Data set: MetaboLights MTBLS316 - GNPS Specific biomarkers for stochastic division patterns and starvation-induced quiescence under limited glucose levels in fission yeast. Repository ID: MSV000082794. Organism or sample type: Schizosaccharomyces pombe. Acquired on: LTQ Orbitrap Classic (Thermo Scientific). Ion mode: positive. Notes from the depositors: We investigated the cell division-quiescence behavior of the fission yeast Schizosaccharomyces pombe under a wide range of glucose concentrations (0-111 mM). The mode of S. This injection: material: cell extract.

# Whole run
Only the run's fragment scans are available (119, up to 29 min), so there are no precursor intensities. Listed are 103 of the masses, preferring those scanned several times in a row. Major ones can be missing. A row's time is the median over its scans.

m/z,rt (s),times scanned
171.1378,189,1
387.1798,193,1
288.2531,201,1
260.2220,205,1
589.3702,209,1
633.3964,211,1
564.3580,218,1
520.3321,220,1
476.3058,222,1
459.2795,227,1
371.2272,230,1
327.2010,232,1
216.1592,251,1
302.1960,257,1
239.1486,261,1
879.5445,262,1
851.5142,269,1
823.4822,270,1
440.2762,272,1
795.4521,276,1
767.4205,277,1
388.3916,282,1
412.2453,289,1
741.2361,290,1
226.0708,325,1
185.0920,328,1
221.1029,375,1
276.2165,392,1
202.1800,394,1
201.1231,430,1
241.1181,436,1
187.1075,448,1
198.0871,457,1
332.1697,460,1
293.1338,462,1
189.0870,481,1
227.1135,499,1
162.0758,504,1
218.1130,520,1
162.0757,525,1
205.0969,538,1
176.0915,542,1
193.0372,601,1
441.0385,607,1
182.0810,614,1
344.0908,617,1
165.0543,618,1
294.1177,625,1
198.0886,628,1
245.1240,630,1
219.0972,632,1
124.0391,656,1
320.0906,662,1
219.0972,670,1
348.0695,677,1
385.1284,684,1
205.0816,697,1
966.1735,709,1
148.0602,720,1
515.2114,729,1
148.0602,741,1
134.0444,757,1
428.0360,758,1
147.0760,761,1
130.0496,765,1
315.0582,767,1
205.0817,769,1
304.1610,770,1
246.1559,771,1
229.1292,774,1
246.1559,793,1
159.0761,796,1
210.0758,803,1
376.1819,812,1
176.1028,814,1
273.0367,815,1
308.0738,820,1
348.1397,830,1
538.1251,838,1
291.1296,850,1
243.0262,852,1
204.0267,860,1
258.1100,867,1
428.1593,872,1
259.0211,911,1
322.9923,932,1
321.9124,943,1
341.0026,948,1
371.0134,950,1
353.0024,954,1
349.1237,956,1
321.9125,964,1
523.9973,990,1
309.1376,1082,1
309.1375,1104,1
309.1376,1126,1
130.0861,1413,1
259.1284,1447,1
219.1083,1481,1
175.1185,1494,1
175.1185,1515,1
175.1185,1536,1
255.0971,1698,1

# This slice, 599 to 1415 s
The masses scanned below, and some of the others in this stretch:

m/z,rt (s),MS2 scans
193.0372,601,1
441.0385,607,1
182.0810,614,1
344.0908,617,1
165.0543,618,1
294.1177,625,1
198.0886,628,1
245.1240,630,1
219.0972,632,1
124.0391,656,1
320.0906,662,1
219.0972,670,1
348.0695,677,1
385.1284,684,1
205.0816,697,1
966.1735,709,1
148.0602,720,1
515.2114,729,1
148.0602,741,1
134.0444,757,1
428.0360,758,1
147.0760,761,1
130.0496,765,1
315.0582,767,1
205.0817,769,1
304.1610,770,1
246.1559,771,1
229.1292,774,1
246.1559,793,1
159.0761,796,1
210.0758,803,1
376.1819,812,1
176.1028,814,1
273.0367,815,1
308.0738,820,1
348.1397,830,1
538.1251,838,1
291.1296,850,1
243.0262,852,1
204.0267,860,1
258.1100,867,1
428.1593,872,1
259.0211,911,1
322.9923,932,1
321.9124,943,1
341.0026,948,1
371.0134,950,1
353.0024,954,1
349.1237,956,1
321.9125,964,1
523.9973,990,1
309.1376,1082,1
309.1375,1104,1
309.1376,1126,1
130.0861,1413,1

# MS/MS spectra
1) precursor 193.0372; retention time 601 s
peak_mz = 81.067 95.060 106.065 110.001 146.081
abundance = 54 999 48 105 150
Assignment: Mass differences fit H3PO4 to 95.060. Small ions: 95.060 C5H7N2+.

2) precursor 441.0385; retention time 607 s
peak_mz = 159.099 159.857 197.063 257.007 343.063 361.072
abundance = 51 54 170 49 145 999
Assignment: Mass differences fit HPO3 to 361.072, H3PO4 to 343.063.

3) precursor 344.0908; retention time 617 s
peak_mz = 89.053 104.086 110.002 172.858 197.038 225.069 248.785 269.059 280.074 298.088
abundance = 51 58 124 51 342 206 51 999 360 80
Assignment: Mass differences fit CH2O2 + H2O to 280.074, C2H5NO2 to 269.059. Ranked ion formulas (unconfirmed): C18H15FNO5+, score 0.35.

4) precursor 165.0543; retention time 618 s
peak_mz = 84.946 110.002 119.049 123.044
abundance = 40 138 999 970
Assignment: Ion formula C9H9O3+; adduct and structure open.
Assigned peaks:
  119.049 C8H7O+ (loss of CH2O2)
  123.044 C7H7O2+ (loss of C2H2O)

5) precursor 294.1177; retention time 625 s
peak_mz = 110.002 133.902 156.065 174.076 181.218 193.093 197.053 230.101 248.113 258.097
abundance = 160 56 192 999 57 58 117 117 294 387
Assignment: Mass differences fit 2 H2O to 258.097, CH2O2 to 248.113, CH2O2 + H2O to 230.101.

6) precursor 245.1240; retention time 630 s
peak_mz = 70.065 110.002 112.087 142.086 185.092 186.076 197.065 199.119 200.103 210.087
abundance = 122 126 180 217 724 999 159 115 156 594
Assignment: Ion C9H17N4O4+, likely [M+H]+ of C9H16N4O4; structure open. Class: Carboxylic acids and derivatives.
Assigned peaks:
  70.065 C4H8N+
  112.087 C5H10N3+
  142.086 C7H12NO2+
  185.092 C8H13N2O3+ (loss of CH4N2O)
  186.076 C8H12NO4+ (loss of CH5N3)
  199.119 C8H15N4O2+ (loss of CH2O2)
  200.103 C8H14N3O3+ (loss of CH3NO)
  210.087 C9H12N3O3+ (loss of H2O + NH3)
Ranked candidates for C9H16N4O4 [M+H]+:
  NC(N)=NCCCC(C(=O)O)N1CCOC1=O (in silico), p=0.06
  N=C(N)NCCC(O)C(C(=O)O)N1CCC1=O, p=0.05
  5-amino-8-(diaminomethylideneamino)-2,4-dioxooctanoic acid, NC(N)=NCCCC(N)C(=O)CC(=O)C(=O)O, p=0.05
  something else, p=0.84

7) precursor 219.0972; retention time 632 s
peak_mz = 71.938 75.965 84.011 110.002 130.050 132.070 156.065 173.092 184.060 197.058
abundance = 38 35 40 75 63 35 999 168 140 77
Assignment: Ion C8H15N2O5+, likely [M+H]+ of C8H14N2O5; structure open. Class: Carboxylic acids and derivatives.
Assigned peaks:
  130.050 C5H8NO3+ (loss of C3H7NO2)
  156.065 C7H10NO3+ (loss of CH5NO2)
  173.092 C7H13N2O3+ (loss of CH2O2)
  184.060 C8H10NO4+ (loss of H2O + NH3)

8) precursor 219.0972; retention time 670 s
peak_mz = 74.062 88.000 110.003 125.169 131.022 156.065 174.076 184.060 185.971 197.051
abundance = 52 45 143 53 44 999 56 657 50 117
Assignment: Ion C8H15N2O5+, likely [M+H]+ of C8H14N2O5; structure open. Class: Carboxylic acids and derivatives.
Assigned peaks:
  156.065 C7H10NO3+ (loss of CH5NO2)
  174.076 C7H12NO4+ (loss of CH3NO)
  184.060 C8H10NO4+ (loss of H2O + NH3)

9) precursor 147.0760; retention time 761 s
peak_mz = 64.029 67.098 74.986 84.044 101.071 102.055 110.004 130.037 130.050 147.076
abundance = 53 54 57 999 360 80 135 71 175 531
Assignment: [M+H]+ of C5H10N2O3, probably Glutamine, NC(=O)CCC(N)C(=O)O. Class: Carboxylic acids and derivatives.
Assigned peaks:
  84.044 C4H6NO+ (loss of CH5NO2)
  101.071 C4H9N2O+ (loss of CH2O2)
  102.055 C4H8NO2+ (loss of CH3NO)
  130.050 C5H8NO3+ (loss of NH3)
  147.076 C5H11N2O3+ precursor
Ranked candidates for C5H10N2O3 [M+H]+:
  Glutamine, NC(=O)CCC(N)C(=O)O, p=0.88
  something else, p=0.12

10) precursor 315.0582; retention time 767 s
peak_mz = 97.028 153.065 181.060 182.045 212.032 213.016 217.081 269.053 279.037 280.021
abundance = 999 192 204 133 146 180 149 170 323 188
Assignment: Ion C8H16N2O9P+, likely [M+H]+ of C8H15N2O9P; structure open.
Assigned peaks:
  97.028 C5H5O2+
  153.065 C7H9N2O2+
  212.032 C5H11NO6P+
  213.016 C5H10O7P+
  217.081 C8H13N2O5+ (loss of H3PO4)
  269.053 C7H14N2O7P+ (loss of CH2O2)
  279.037 C8H12N2O7P+ (loss of 2 H2O)
  280.021 C8H11NO8P+ (loss of H2O + NH3)
Ranked candidates for C8H15N2O9P [M+H]+:
  Phosphoribosyl-N-formylglycineamide, O=CNCC(=O)NC1OC(COP(=O)(O)O)C(O)C1O, p=0.45
  O=CNCC(=O)NC1OCC(O)C(O)C1OP(=O)(O)O, p=0.04
  something else, p=0.51

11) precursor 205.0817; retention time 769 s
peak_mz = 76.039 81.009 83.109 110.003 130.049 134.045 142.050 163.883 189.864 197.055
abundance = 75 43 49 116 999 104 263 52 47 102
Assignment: Ion C7H13N2O5+, likely [M+H]+ of C7H12N2O5; structure open. Class: Carboxylic acids and derivatives.
Assigned peaks:
  76.039 C2H6NO2+
  81.009 C3HN2O+
  130.049 C5H8NO3+ (loss of C2H5NO2)
  134.045 C4H8NO4+ (loss of C3H5NO)
  142.050 C6H8NO3+ (loss of CH5NO2)
Ranked candidates for C7H12N2O5 [M+H]+:
  Glutamylglycine, NC(CCC(=O)NCC(=O)O)C(=O)O, p=0.11
  something else, p=0.89

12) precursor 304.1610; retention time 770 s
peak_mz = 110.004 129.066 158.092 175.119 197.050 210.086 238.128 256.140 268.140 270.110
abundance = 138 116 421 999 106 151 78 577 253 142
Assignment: Ion C11H22N5O5+, likely [M+H]+ of C11H21N5O5; structure open.
Assigned peaks:
  129.066 C5H9N2O2+
  158.092 C6H12N3O2+
  175.119 C6H15N4O2+
  210.086 C9H12N3O3+
  238.128 C10H16N5O2+
  256.140 C10H18N5O3+ (loss of CH4O2)
  268.140 C11H18N5O3+ (loss of 2 H2O)

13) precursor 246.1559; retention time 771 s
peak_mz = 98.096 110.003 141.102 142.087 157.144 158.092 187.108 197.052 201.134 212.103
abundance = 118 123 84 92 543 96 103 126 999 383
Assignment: Tentative composition C9H20N5O3+. Another ion of the same compound would help confirm this.
Assigned peaks:
  98.096 C6H12N+
  141.102 C7H13N2O+
  142.087 C7H12NO2+
  157.144 C7H17N4+ (loss of C2H3NO3)
  158.092 C6H12N3O2+ (loss of C3H8N2O)
  187.108 C8H15N2O3+ (loss of CH5N3)
  201.134 C8H17N4O2+ (loss of CH3NO)

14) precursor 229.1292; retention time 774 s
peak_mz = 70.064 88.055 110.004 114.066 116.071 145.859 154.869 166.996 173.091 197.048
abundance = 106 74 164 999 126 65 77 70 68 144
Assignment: [M+H]+ of C9H16N4O3; best candidate, uncertain: CC1NC(=NCCCC(N)C(=O)O)N=C1O. Class: Carboxylic acids and derivatives.
Assigned peaks:
  70.064 C4H8N+
  114.066 C4H8N3O+
  173.091 C7H13N2O3+ (loss of C2H4N2)
Ranked candidates for C9H16N4O3 [M+H]+:
  CC1NC(=NCCCC(N)C(=O)O)N=C1O, p=0.52
  something else, p=0.48

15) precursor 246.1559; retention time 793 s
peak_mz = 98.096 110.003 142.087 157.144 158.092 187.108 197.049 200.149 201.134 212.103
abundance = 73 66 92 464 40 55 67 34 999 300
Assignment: Mass differences fit CH3NO to 201.134. Small ions: 98.096 C6H12N+.

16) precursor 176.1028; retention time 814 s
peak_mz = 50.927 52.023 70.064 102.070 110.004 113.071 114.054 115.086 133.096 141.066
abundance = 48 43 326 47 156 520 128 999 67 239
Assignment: [M+H]+ of C6H13N3O3, probably Citrulline, NC(=O)NCCCC(N)C(=O)O. Class: Carboxylic acids and derivatives.
Assigned peaks:
  70.064 C4H8N+
  113.071 C5H9N2O+ (loss of CH5NO2)
  114.054 C5H8NO2+ (loss of CH6N2O)
  115.086 C5H11N2O+ (loss of CH3NO2)
  133.096 C5H13N2O2+ (loss of HNCO)
  141.066 C6H9N2O2+ (loss of H2O + NH3)
Ranked candidates for C6H13N3O3 [M+H]+:
  Citrulline, NC(=O)NCCCC(N)C(=O)O, p=0.86
  something else, p=0.14

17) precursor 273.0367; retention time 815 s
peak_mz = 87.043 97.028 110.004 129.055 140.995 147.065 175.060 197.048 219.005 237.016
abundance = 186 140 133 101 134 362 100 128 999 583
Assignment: Mass differences fit 2 H2O to 237.016, 3 H2O to 219.005, H3PO4 to 175.060, C5H8O4 to 140.995. Ranked ion formulas (unconfirmed): C7H14O9P+, score 0.55; C9H14KO7+, score 0.26. If C7H14O9P+: assigned product ions: 237.016 C7H10O7P+, 219.005 C7H8O6P+, 175.060 C7H11O5+, 147.065 C6H11O4+, 140.995 C2H6O5P+, 129.055 C6H9O3+, 97.028 C5H5O2+, 87.043 C4H7O2+.

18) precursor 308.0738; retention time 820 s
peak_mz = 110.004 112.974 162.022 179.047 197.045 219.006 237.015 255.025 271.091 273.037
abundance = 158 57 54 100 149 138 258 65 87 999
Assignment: Reads as metal adduct ion.

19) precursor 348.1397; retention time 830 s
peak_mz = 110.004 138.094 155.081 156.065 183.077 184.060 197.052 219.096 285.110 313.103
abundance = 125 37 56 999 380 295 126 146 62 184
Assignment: Ion C13H22N3O8+, likely [M+H]+ of C13H21N3O8; structure open.
Assigned peaks:
  155.081 C7H11N2O2+
  156.065 C7H10NO3+
  183.077 C8H11N2O3+
  184.060 C8H10NO4+
  219.096 C8H15N2O5+
  313.103 C13H17N2O7+ (loss of H2O + NH3)

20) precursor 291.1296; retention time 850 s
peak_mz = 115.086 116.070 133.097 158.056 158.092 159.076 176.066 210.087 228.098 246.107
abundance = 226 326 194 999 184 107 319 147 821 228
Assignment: [M+H]+ of C10H18N4O6, probably Argininosuccinic acid, N=C(NCCCC(N)C(=O)O)NC(CC(=O)O)C(=O)O. Class: Carboxylic acids and derivatives.
Assigned peaks:
  115.086 C5H11N2O+
  116.070 C5H10NO2+
  133.097 C5H13N2O2+
  158.056 C5H8N3O3+
  158.092 C6H12N3O2+
  159.076 C6H11N2O3+
  176.066 C5H10N3O4+
  210.087 C9H12N3O3+
  228.098 C9H14N3O4+ (loss of CH5NO2)
  246.107 C9H16N3O5+ (loss of CH3NO)
Ranked candidates for C10H18N4O6 [M+H]+:
  Argininosuccinic acid, N=C(NCCCC(N)C(=O)O)NC(CC(=O)O)C(=O)O, p=0.72
  something else, p=0.28

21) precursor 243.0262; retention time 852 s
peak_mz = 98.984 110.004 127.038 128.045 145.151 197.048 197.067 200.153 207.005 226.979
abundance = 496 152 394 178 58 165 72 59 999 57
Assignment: Mass differences fit 2 H2O to 207.005. Ranked ion formulas (unconfirmed): C6H12O8P+, score 0.27.

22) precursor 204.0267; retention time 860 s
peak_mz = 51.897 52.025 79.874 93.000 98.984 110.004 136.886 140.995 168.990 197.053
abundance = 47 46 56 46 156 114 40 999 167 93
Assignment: [M+NH4]+ of C3H7O7P; best candidate, uncertain: 3-phosphoglyceric acid, O=C(O)C(O)COP(=O)(O)O.
Assigned peaks:
  98.984 H4O4P+
  140.995 C2H6O5P+ (loss of CH5NO2)
  168.990 C3H6O6P+ (loss of H2O + NH3)
Ranked candidates for C3H7O7P [M+NH4]+:
  3-phosphoglyceric acid, O=C(O)C(O)COP(=O)(O)O, p=0.67
  2-phosphoglyceric acid, O=C(O)C(CO)OP(=O)(O)O, p=0.11
  2-hydroxy-2-phosphonooxypropanoic acid, CC(O)(OP(=O)(O)O)C(=O)O, p=0.04
  something else, p=0.18

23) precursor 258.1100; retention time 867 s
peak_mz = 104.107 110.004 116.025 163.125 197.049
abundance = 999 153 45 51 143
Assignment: Tentative composition C8H21NO6P+. Class: Glycerophospholipids.
Assigned peaks:
  104.107 C5H14NO+

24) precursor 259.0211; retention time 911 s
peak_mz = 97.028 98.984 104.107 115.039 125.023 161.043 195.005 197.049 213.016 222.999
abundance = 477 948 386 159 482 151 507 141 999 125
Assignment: Ion C6H12O9P+, likely [M+H]+ of C6H11O9P; structure open.
Assigned peaks:
  97.028 C5H5O2+
  98.984 H4O4P+
  115.039 C5H7O3+
  125.023 C6H5O3+
  161.043 C6H9O5+ (loss of H3PO4)
  195.005 C5H8O6P+ (loss of CH2O2 + H2O)
  213.016 C5H10O7P+ (loss of CH2O2)
  222.999 C6H8O7P+ (loss of 2 H2O)
Ranked candidates:
  O=C(O)C(O)CC(O)C(=O)COP(=O)(O)O as [M+H]+ (in silico), p=0.10
  6-O-phosphono-glucono-1,5-lactone, O=C1OC(COP(=O)(O)O)C(O)C(O)C1O as [M+H]+, p=0.07
  6-phosphogluconic acid, O=C(O)C(O)C(O)C(O)C(O)COP(=O)(O)O as [M+H-H2O]+, p=0.03
  something else, p=0.80

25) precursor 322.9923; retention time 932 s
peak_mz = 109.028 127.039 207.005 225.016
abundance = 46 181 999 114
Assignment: Mass differences fit H3PO4 to 225.016. Ranked ion formulas (unconfirmed): C7H9N4O7P2+, score 0.34.

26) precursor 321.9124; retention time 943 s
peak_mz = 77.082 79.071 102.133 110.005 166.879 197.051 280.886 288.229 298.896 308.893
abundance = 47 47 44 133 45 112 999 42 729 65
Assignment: Reads as inorganic or metal-containing ion.

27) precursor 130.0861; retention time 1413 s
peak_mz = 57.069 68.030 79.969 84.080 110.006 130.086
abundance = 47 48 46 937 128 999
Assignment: Ion C6H12NO2+, likely [M+H]+ of C6H11NO2; structure open. Class: Carboxylic acids and derivatives.
Assigned peaks:
  57.069 C4H9+ (loss of C2H3NO2)
  84.080 C5H10N+ (loss of CH2O2)
  130.086 C6H12NO2+ precursor
Ranked candidates for C6H11NO2 [M+H]+:
  cycloleucine, NC1(C(=O)O)CCCC1, p=0.36
  something else, p=0.64

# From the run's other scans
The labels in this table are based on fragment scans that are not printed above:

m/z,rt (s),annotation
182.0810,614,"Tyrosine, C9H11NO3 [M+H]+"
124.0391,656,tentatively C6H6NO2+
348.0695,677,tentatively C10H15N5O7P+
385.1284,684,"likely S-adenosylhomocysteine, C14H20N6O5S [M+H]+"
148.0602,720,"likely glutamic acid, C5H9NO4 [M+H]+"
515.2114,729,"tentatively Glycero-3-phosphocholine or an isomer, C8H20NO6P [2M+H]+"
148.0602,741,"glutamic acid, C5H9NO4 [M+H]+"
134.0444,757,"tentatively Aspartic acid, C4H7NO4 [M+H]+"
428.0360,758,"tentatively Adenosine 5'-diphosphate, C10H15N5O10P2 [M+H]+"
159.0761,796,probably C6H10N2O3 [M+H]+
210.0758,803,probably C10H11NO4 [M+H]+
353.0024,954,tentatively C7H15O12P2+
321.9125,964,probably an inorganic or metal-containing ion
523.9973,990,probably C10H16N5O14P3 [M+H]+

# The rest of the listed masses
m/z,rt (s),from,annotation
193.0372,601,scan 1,unknown
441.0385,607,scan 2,unknown
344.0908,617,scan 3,unknown
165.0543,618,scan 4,C9H9O3+
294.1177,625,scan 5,unknown
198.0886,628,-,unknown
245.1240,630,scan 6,probably C9H16N4O4 [M+H]+
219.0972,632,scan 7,probably C8H14N2O5 [M+H]+
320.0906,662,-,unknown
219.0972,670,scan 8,probably C8H14N2O5 [M+H]+
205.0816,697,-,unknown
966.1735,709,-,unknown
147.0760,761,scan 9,"likely Glutamine, C5H10N2O3 [M+H]+"
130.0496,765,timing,probably [M+H-NH3]+ of the molecule that gives 147.0760 (likely Glutamine)
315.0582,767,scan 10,probably C8H15N2O9P [M+H]+
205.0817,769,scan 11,probably C7H12N2O5 [M+H]+
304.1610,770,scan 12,probably C11H21N5O5 [M+H]+
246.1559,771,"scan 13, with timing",probably [M+NH4]+ of the molecule that gives 229.1292 (tentatively CC1NC(=NCCCC(N)C(=O)O)N=C1O)
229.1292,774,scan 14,"tentatively CC1NC(=NCCCC(N)C(=O)O)N=C1O, C9H16N4O3 [M+H]+"
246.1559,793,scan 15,unknown
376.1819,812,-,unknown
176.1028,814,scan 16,"likely Citrulline, C6H13N3O3 [M+H]+"
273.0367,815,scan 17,unknown
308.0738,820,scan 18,probably a metal adduct ion
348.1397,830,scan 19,probably C13H21N3O8 [M+H]+
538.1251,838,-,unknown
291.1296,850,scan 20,"likely Argininosuccinic acid, C10H18N4O6 [M+H]+"
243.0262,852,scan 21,unknown
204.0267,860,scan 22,"tentatively 3-phosphoglyceric acid, C3H7O7P [M+NH4]+"
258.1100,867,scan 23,tentatively C8H21NO6P+
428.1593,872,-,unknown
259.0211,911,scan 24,probably C6H11O9P [M+H]+
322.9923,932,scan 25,unknown
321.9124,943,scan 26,probably an inorganic or metal-containing ion
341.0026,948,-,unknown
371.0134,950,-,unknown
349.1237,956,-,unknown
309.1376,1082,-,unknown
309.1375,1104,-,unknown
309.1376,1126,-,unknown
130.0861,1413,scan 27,probably C6H11NO2 [M+H]+

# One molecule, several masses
- At 761 s, 2 masses probably come from one molecule, likely Glutamine (C5H10N2O3): 147.0760 [M+H]+ and 130.0496 [M+H-NH3]+.
- At 774 s, 2 masses probably come from one molecule, tentatively CC1NC(=NCCCC(N)C(=O)O)N=C1O (C9H16N4O3): 229.1292 [M+H]+ and 246.1559 [M+NH4]+.